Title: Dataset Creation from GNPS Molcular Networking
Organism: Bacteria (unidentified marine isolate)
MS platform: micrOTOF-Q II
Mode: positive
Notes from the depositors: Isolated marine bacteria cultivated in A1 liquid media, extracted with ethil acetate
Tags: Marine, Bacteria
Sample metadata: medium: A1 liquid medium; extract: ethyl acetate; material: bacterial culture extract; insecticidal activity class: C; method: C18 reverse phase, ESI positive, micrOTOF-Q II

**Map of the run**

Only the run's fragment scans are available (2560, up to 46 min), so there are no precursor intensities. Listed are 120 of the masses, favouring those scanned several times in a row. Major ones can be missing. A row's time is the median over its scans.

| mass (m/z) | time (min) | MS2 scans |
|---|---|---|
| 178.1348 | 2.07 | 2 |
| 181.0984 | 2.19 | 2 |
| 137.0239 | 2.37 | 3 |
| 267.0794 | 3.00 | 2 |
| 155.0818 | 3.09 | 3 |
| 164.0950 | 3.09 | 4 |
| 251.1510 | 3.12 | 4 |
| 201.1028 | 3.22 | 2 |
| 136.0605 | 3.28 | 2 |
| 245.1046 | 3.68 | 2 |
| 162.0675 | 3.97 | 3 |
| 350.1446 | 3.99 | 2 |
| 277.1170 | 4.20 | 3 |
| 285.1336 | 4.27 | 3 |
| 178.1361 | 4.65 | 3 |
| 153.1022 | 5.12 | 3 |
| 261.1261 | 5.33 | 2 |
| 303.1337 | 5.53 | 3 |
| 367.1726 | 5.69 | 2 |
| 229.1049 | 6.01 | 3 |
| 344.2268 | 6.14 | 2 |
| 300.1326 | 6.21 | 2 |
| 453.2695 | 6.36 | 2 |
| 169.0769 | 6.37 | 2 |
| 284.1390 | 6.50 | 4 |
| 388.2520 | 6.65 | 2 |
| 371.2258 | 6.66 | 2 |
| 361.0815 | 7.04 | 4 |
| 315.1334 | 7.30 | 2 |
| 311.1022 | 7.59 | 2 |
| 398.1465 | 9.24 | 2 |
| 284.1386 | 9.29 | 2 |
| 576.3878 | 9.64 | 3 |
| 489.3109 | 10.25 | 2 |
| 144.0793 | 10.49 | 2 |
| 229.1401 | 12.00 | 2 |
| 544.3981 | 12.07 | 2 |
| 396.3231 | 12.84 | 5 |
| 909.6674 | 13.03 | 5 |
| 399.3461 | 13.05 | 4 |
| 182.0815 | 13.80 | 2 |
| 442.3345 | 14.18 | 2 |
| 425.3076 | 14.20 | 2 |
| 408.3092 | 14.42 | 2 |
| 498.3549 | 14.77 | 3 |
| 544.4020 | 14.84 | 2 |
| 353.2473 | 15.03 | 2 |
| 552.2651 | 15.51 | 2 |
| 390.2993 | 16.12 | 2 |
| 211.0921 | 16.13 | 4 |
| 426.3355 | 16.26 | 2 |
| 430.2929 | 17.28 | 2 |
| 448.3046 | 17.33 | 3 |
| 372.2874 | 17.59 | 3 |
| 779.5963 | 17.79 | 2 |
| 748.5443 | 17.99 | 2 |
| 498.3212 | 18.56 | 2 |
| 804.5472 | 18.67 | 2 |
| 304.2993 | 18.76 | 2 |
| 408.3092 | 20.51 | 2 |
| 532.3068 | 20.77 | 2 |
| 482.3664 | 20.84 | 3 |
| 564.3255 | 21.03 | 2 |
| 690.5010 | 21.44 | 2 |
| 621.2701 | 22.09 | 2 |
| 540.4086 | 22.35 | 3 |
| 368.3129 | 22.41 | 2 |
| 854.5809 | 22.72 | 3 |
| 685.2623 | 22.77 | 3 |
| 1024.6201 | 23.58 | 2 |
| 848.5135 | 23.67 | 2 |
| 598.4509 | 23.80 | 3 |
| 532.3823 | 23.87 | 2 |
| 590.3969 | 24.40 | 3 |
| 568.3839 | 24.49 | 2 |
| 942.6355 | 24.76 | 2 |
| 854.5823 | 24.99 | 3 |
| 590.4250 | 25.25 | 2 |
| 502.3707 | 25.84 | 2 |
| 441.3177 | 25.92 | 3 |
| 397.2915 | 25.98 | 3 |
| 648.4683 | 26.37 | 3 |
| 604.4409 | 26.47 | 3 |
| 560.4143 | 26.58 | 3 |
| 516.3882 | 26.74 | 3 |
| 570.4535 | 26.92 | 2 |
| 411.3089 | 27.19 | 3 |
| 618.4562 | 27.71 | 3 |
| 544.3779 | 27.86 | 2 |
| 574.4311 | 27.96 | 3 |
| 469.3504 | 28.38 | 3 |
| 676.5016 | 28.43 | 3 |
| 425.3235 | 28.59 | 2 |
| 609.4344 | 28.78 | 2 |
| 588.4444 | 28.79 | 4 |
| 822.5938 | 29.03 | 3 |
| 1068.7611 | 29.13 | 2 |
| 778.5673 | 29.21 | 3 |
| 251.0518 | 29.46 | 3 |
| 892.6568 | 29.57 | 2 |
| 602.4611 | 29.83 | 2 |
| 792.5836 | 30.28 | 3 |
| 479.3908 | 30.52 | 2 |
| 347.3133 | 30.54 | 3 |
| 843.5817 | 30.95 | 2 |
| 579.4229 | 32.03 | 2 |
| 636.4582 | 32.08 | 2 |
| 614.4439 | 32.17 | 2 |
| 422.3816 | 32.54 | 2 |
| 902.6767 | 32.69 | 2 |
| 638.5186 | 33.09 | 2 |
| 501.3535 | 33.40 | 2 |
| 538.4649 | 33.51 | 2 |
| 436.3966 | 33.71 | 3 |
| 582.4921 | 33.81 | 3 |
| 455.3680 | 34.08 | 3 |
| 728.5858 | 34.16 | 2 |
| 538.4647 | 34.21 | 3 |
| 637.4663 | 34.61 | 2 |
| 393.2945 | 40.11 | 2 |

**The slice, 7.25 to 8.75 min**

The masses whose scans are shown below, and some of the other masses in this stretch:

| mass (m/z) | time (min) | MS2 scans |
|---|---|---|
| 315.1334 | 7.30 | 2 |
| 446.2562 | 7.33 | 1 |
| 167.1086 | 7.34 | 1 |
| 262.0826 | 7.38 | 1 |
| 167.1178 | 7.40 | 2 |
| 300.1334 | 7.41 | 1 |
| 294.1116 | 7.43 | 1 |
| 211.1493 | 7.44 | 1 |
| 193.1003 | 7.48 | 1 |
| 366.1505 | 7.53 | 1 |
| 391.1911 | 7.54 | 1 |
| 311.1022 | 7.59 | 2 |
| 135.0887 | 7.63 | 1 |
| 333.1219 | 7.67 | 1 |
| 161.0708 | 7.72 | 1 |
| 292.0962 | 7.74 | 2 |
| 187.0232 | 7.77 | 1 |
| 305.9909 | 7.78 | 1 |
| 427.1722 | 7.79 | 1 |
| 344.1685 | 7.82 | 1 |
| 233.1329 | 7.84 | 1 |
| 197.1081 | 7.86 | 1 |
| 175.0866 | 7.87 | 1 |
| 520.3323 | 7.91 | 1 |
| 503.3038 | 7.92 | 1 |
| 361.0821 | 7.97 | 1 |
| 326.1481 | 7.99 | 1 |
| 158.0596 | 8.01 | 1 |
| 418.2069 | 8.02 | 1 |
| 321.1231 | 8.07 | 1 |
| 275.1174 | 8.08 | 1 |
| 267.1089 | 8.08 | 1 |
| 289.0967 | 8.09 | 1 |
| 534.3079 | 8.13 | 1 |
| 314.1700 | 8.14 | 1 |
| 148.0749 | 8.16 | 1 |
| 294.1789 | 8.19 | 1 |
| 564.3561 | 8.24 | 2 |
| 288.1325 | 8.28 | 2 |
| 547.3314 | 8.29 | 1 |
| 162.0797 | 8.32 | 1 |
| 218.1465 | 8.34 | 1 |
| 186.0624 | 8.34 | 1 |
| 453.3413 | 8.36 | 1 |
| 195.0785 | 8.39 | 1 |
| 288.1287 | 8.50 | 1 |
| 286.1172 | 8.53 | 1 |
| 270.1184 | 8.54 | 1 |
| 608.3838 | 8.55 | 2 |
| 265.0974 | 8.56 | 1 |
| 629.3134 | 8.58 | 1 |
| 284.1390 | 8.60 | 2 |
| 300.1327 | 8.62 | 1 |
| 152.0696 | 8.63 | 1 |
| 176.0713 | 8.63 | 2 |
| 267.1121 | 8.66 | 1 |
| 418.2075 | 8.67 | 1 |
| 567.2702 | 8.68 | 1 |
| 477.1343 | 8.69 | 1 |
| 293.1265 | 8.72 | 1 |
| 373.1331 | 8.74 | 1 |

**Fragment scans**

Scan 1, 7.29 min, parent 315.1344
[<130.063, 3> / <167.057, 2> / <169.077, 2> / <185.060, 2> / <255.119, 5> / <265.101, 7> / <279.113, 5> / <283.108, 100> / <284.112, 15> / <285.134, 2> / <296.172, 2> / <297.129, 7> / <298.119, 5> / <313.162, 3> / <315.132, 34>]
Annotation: Likely formula C17H18N2O4 ([M+H]+, ion C17H19N2O4+).
Peak assignments: 279.113 C17H15N2O2+ loss of 2 H2O | 283.108 C16H15N2O3+ loss of CH4O | 315.132 C17H19N2O4+ precursor

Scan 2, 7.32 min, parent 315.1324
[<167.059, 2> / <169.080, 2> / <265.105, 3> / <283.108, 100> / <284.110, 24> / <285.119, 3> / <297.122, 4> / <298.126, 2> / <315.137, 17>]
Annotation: Likely formula C17H18N2O4 ([M+H]+, ion C17H19N2O4+). Likely class: Harmala alkaloids.
Peak assignments: 283.108 C16H15N2O3+ loss of CH4O

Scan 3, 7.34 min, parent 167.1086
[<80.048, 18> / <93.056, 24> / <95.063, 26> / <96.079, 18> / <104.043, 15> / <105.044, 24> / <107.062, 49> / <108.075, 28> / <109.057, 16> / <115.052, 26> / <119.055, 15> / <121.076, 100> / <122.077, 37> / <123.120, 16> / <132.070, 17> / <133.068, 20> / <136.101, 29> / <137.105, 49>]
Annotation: Mass differences fit H2O + NH3 to 132.070.

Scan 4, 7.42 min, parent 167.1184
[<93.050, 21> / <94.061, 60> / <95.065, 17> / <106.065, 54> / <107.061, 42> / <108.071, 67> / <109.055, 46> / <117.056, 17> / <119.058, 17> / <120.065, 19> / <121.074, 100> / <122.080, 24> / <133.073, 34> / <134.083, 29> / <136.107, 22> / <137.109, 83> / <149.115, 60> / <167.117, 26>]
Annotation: The ion is C9H15N2O+. This scan alone may not settle the call. Much of the strong signal is not assigned to this ion.

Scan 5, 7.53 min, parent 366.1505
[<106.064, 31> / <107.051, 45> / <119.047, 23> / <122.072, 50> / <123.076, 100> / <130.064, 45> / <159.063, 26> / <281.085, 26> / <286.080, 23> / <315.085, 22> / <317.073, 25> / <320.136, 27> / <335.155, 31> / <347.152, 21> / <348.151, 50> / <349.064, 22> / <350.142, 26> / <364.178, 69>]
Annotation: Unknown.

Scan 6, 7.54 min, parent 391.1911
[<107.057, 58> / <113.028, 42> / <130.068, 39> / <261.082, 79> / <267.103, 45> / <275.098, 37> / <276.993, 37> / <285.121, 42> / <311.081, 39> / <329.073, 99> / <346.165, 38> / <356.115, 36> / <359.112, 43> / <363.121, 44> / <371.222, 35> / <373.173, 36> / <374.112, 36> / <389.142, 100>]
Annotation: Mass differences fit CH3NO to 346.165.

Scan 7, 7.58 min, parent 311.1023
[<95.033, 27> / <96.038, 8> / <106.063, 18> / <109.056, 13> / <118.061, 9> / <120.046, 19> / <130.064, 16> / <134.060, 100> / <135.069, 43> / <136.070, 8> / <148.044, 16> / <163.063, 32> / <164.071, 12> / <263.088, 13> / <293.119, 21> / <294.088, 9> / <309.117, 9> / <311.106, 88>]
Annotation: Mass differences fit C6H8O6 to 135.069. Small ions: 95.033 C3H3N4+.

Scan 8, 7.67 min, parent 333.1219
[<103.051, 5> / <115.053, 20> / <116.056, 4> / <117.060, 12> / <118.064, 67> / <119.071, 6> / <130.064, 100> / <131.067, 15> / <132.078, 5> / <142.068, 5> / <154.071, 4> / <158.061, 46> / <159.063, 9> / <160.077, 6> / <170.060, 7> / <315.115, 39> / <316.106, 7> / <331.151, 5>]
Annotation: Tentative composition C20H17N2O3+.
Peak assignments: 103.051 C3H7N2O2+ | 115.053 C9H7+ | 118.064 C8H8N+ | 130.064 C9H8N+ | 158.061 C10H8NO+ | 170.060 C11H8NO+ | 315.115 C20H15N2O2+ loss of H2O
Candidates for C20H16N2O3 [M+H]+, with the chance of each: [2-(1H-indol-3-yl)acetyl] 2-(1H-indol-3-yl)acetate, O=C(Cc1c[nH]c2ccccc12)OC(=O)Cc1c[nH]c2ccccc12, p=0.16 | [2-(1H-indol-3-yl)-2-oxoethyl] 2-(1H-indol-3-yl)acetate, O=C(Cc1c[nH]c2ccccc12)OCC(=O)c1c[nH]c2ccccc12, p=0.05 | [2-(1H-indol-2-yl)acetyl] 2-(1H-indol-2-yl)acetate, O=C(Cc1cc2ccccc2[nH]1)OC(=O)Cc1cc2ccccc2[nH]1, p=0.03 | other, p=0.76

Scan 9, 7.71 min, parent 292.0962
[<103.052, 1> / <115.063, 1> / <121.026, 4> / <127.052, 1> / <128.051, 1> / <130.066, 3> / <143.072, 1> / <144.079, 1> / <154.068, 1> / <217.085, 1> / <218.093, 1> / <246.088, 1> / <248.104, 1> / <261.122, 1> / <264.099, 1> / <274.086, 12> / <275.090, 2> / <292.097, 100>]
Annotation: Likely formula C18H13NO3 ([M+H]+, ion C18H14NO3+).
Peak assignments: 103.052 C8H7+ | 121.026 C7H5O2+ | 128.051 C9H6N+ | 130.066 C9H8N+ | 144.079 C10H10N+ | 246.088 C17H12NO+ loss of CH2O2 | 248.104 C17H14NO+ loss of CO2 | 264.099 C17H14NO2+ loss of CO | 274.086 C18H12NO2+ loss of H2O | 292.097 C18H14NO3+ precursor

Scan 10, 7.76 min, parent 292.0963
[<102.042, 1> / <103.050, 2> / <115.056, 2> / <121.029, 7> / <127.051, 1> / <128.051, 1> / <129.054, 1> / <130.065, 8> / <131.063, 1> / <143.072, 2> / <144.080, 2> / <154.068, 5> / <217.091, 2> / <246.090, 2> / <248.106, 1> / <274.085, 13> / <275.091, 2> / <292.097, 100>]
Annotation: Likely formula C18H13NO3 ([M+H]+, ion C18H14NO3+).
Peak assignments: 121.029 C7H5O2+ | 130.065 C9H8N+ | 144.080 C10H10N+ | 246.090 C17H12NO+ loss of CH2O2 | 248.106 C17H14NO+ loss of CO2 | 274.085 C18H12NO2+ loss of H2O | 292.097 C18H14NO3+ precursor

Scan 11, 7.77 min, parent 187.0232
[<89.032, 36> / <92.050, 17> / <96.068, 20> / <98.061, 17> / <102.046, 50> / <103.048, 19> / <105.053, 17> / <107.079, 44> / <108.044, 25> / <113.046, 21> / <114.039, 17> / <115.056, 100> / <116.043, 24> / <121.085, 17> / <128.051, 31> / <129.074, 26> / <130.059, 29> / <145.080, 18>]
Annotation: Small ions: 105.053 C4H9O3+.

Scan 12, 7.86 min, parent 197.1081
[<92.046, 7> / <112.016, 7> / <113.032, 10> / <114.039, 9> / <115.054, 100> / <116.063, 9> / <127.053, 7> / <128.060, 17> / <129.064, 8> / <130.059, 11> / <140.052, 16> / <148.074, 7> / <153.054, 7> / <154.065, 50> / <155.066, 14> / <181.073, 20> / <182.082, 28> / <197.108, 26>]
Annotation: Likely formula C13H12N2 ([M+H]+, ion C13H13N2+).
Peak assignments: 115.054 C9H7+ loss of C4H6N2 | 127.053 C10H7+ loss of C3H6N2 | 154.065 C11H8N+ loss of C2H5N | 197.108 C13H13N2+ precursor
Candidates for C13H12N2 [M+H]+, with the chance of each: 1,5-dimethyl-9H-pyrido[3,4-b]indole, Cc1nccc2c1[nH]c1cccc(C)c12, p=0.37 | Ethylbeta-carboline, CCc1nccc2c1[nH]c1ccccc12, p=0.13 | Marinoquinoline G, Cc1c2nccc-2c2ccccc2n1C, p=0.09 | other, p=0.41

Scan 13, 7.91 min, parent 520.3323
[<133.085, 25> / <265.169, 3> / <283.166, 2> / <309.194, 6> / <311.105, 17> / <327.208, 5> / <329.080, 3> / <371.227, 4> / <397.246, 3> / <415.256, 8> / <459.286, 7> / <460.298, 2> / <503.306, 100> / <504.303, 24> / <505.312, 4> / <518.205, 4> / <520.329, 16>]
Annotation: The ion is C22H50NO12+. Likely class: Organooxygen compounds.
Peak assignments: 133.085 C6H13O3+ | 503.306 C22H47O12+ loss of NH3 | 504.303 C21H46NO12+ loss of CH4 | 520.329 C22H50NO12+ precursor

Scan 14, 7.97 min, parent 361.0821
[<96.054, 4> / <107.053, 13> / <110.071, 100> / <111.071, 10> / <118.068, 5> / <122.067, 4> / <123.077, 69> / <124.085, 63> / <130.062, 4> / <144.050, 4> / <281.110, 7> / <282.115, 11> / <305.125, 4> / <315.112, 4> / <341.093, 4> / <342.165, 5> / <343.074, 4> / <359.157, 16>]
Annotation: Formula candidates: C12H17N4O7S+ 0.16.

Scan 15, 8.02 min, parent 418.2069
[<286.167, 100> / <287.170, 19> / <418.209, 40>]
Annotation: Formula candidates: C19H32NO9+ 0.31.

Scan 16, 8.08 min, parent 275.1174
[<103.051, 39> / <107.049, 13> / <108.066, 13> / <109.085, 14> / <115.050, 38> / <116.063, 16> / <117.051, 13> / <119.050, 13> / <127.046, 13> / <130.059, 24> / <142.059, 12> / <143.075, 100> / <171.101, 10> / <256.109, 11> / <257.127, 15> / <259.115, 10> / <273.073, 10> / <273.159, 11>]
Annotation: Mass differences fit C5H8O4 to 143.075.

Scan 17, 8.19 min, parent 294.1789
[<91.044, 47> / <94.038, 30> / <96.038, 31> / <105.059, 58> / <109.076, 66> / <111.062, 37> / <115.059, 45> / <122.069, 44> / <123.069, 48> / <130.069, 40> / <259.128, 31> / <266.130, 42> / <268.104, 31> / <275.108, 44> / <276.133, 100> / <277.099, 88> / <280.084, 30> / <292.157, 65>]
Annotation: Small ions: 109.076 C6H9N2+.

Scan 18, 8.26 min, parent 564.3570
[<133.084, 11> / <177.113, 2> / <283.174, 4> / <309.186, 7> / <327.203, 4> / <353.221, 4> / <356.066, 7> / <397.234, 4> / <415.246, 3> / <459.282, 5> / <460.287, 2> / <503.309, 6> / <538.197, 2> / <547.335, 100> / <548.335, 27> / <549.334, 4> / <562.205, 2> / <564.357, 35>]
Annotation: [M+NH4]+ of C24H50O13, probably dodecaethylene glycol, OCCOCCOCCOCCOCCOCCOCCOCCOCCOCCOCCOCCO. Likely class: Organooxygen compounds.
Peak assignments: 133.084 C6H13O3+ (piece *CCOCCOCCO) | 327.203 C14H31O8+ (piece *OCCOCCOCCOCCOCCOCCOCCO) | 459.282 C20H43O11+ (piece *OCCOCCOCCOCCOCCOCCOCCOCCOCCOCCO) | 503.309 C22H47O12+ (piece *OCCOCCOCCOCCOCCOCCOCCOCCOCCOCCOCCO) | 547.335 C24H51O13+ loss of NH3 | 564.357 C24H54NO13+ precursor
Candidates for C24H50O13 [M+NH4]+, with the chance of each: dodecaethylene glycol, OCCOCCOCCOCCOCCOCCOCCOCCOCCOCCOCCOCCO, p=0.79 | other, p=0.21

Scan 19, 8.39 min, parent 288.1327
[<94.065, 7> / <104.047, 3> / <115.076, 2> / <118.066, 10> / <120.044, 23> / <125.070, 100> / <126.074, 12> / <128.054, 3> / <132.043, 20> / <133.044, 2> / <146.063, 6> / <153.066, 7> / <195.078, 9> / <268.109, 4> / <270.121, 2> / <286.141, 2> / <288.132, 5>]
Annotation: Tentative composition C15H18N3O3+.
Peak assignments: 94.065 C6H8N+ | 118.066 C8H8N+ | 120.044 C7H6NO+ | 125.070 C6H9N2O+ | 132.043 C8H6NO+ | 153.066 C7H9N2O2+ | 288.132 C15H18N3O3+ precursor

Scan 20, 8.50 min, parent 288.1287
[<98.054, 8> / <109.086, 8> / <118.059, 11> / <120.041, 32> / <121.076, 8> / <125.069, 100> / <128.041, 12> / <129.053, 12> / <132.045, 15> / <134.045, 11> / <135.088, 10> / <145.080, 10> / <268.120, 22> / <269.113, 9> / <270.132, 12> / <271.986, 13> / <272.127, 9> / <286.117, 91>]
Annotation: Mass differences fit HF to 268.120.

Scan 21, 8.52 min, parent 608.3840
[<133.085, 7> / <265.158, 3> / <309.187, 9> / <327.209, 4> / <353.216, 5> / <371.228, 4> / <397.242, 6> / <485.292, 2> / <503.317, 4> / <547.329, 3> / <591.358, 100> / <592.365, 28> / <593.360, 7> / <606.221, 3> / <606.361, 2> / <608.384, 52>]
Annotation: [M+NH4]+ of C26H54O14, probably HO-PEG13-OH, OCCOCCOCCOCCOCCOCCOCCOCCOCCOCCOCCOCCOCCO.
Peak assignments: 133.085 C6H13O3+ (piece *CCOCCOCCO) | 327.209 C25H27+ | 371.228 C16H35O9+ (piece *OCCOCCOCCOCCOCCOCCOCCOCCO) | 591.358 C26H55O14+ loss of NH3 | 608.384 C26H58NO14+ precursor
Candidates for C26H54O14 [M+NH4]+, with the chance of each: HO-PEG13-OH, OCCOCCOCCOCCOCCOCCOCCOCCOCCOCCOCCOCCOCCO, p=0.74 | other, p=0.26

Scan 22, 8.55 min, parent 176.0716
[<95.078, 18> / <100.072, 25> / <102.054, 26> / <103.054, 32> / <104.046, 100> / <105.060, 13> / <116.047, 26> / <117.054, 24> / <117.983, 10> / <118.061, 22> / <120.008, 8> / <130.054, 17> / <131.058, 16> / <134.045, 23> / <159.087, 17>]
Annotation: Tentative composition C10H10NO2+. Much of the strong signal is not assigned to this ion.

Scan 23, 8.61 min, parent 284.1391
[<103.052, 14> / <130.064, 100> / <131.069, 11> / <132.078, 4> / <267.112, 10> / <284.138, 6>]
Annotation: Tentatively cyclo(L-Trp-L-Pro), O=C1NC(Cc2c[nH]c3ccccc23)C(=O)N2CCCC12 or a related isomer (C16H17N3O2, [M+H]+).
Peak assignments: 103.052 C8H7+ | 130.064 C9H8N+ | 132.078 C4H10N3O2+ | 267.112 C16H15N2O2+ loss of NH3 | 284.138 C16H18N3O2+ precursor
Candidates for C16H17N3O2 [M+H]+, with the chance of each: cyclo(L-Trp-L-Pro), O=C1NC(Cc2c[nH]c3ccccc23)C(=O)N2CCCC12, p=0.46 | other, p=0.54

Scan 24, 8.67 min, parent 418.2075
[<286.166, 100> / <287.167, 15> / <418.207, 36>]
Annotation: Mass differences fit C5H8O4 to 286.166.

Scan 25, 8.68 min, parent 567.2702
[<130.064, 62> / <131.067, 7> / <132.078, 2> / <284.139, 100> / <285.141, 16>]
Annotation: Appears at about the same time as scan 23, and together they fit one molecule, C16H17N3O2, as [M+H]+ there and [2M+H]+ here. So this ion is probably C32H35N6O4+.
Peak assignments: 130.064 C9H8N+ | 284.139 C16H18N3O2+

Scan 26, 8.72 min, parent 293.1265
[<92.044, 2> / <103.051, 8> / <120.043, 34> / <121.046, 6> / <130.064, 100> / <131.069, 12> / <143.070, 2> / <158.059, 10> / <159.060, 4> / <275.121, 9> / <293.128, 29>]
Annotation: Likely formula C18H16N2O2 ([M+H]+, ion C18H17N2O2+).
Peak assignments: 103.051 C3H7N2O2+ | 120.043 C7H6NO+ | 130.064 C9H8N+ | 158.059 C10H8NO+ | 293.128 C18H17N2O2+ precursor

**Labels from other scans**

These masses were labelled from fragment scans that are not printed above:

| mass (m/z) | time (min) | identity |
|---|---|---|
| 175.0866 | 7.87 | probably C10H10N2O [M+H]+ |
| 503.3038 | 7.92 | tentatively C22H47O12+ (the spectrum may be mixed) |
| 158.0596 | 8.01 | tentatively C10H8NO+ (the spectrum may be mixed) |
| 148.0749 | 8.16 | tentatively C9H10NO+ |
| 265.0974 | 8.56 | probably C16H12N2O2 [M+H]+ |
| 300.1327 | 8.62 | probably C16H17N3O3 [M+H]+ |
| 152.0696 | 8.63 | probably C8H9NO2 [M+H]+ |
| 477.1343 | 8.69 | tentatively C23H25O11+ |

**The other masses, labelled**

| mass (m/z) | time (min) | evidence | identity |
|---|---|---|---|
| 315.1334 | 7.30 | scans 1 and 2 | probably C17H18N2O4 [M+H]+ |
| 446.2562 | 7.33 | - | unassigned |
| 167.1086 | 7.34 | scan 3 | unassigned |
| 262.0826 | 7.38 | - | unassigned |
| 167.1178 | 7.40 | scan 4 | probably C9H15N2O+ (the spectrum may be mixed) |
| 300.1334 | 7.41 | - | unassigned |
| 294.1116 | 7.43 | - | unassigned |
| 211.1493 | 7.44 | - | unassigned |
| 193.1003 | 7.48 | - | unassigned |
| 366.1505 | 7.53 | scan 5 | unassigned |
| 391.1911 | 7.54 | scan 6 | unassigned |
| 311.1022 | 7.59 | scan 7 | unassigned |
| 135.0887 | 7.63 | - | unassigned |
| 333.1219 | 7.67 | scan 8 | tentatively C20H17N2O3+ |
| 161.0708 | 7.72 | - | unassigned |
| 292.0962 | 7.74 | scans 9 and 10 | probably C18H13NO3 [M+H]+ |
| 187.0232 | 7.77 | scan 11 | unassigned |
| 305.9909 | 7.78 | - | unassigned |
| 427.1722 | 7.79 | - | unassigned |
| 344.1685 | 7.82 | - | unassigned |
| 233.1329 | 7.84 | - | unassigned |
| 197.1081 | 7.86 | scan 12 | probably C13H12N2 [M+H]+ |
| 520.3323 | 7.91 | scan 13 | C22H50NO12+ |
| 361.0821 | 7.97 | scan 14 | unassigned |
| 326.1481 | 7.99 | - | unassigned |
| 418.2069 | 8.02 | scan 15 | unassigned |
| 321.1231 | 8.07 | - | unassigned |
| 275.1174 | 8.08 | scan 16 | unassigned |
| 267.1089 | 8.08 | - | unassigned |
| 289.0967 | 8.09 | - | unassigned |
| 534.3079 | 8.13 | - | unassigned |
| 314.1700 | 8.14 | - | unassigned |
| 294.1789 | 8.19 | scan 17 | unassigned |
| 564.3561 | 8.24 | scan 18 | likely dodecaethylene glycol, C24H50O13 [M+NH4]+, usually a lab contaminant |
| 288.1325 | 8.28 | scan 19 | tentatively C15H18N3O3+ |
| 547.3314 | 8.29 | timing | probably [M+H]+ of the molecule that gives 564.3561 (likely dodecaethylene glycol), usually a lab contaminant |
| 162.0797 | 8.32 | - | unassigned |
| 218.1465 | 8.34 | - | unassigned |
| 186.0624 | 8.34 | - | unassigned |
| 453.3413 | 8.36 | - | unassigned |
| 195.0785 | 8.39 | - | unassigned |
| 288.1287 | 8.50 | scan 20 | unassigned |
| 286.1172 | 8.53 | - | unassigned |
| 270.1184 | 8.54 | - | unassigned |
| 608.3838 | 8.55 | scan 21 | likely HO-PEG13-OH, C26H54O14 [M+NH4]+, usually a lab contaminant |
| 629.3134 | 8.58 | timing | probably [M+K]+ of the molecule that gives 608.3838 (likely HO-PEG13-OH), usually a lab contaminant |
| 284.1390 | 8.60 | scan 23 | tentatively cyclo(L-Trp-L-Pro) or an isomer, C16H17N3O2 [M+H]+ |
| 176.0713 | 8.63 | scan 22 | tentatively C10H10NO2+ (the spectrum may be mixed) |
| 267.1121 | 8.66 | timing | probably [M+H-NH3]+ of the molecule that gives 284.1390 (tentatively cyclo(L-Trp-L-Pro) or an isomer) |
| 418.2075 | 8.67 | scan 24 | unassigned |
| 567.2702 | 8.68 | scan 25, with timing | probably [2M+H]+ of the molecule that gives 284.1390 (tentatively cyclo(L-Trp-L-Pro) or an isomer) |
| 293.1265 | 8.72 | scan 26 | probably C18H16N2O2 [M+H]+ |
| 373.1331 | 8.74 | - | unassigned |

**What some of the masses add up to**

- At 8.24 min, 2 masses probably come from one molecule, likely dodecaethylene glycol (C24H50O13), usually a lab contaminant: 564.3561 [M+NH4]+ and 547.3314 [M+H]+.
- At 8.55 min, 2 masses probably come from one molecule, likely HO-PEG13-OH (C26H54O14), usually a lab contaminant: 608.3838 [M+NH4]+ and 629.3134 [M+K]+.
- At 8.60 min, 3 masses probably come from one molecule, tentatively cyclo(L-Trp-L-Pro) or an isomer (C16H17N3O2): 284.1390 [M+H]+, 567.2702 [2M+H]+ and 267.1121 [M+H-NH3]+.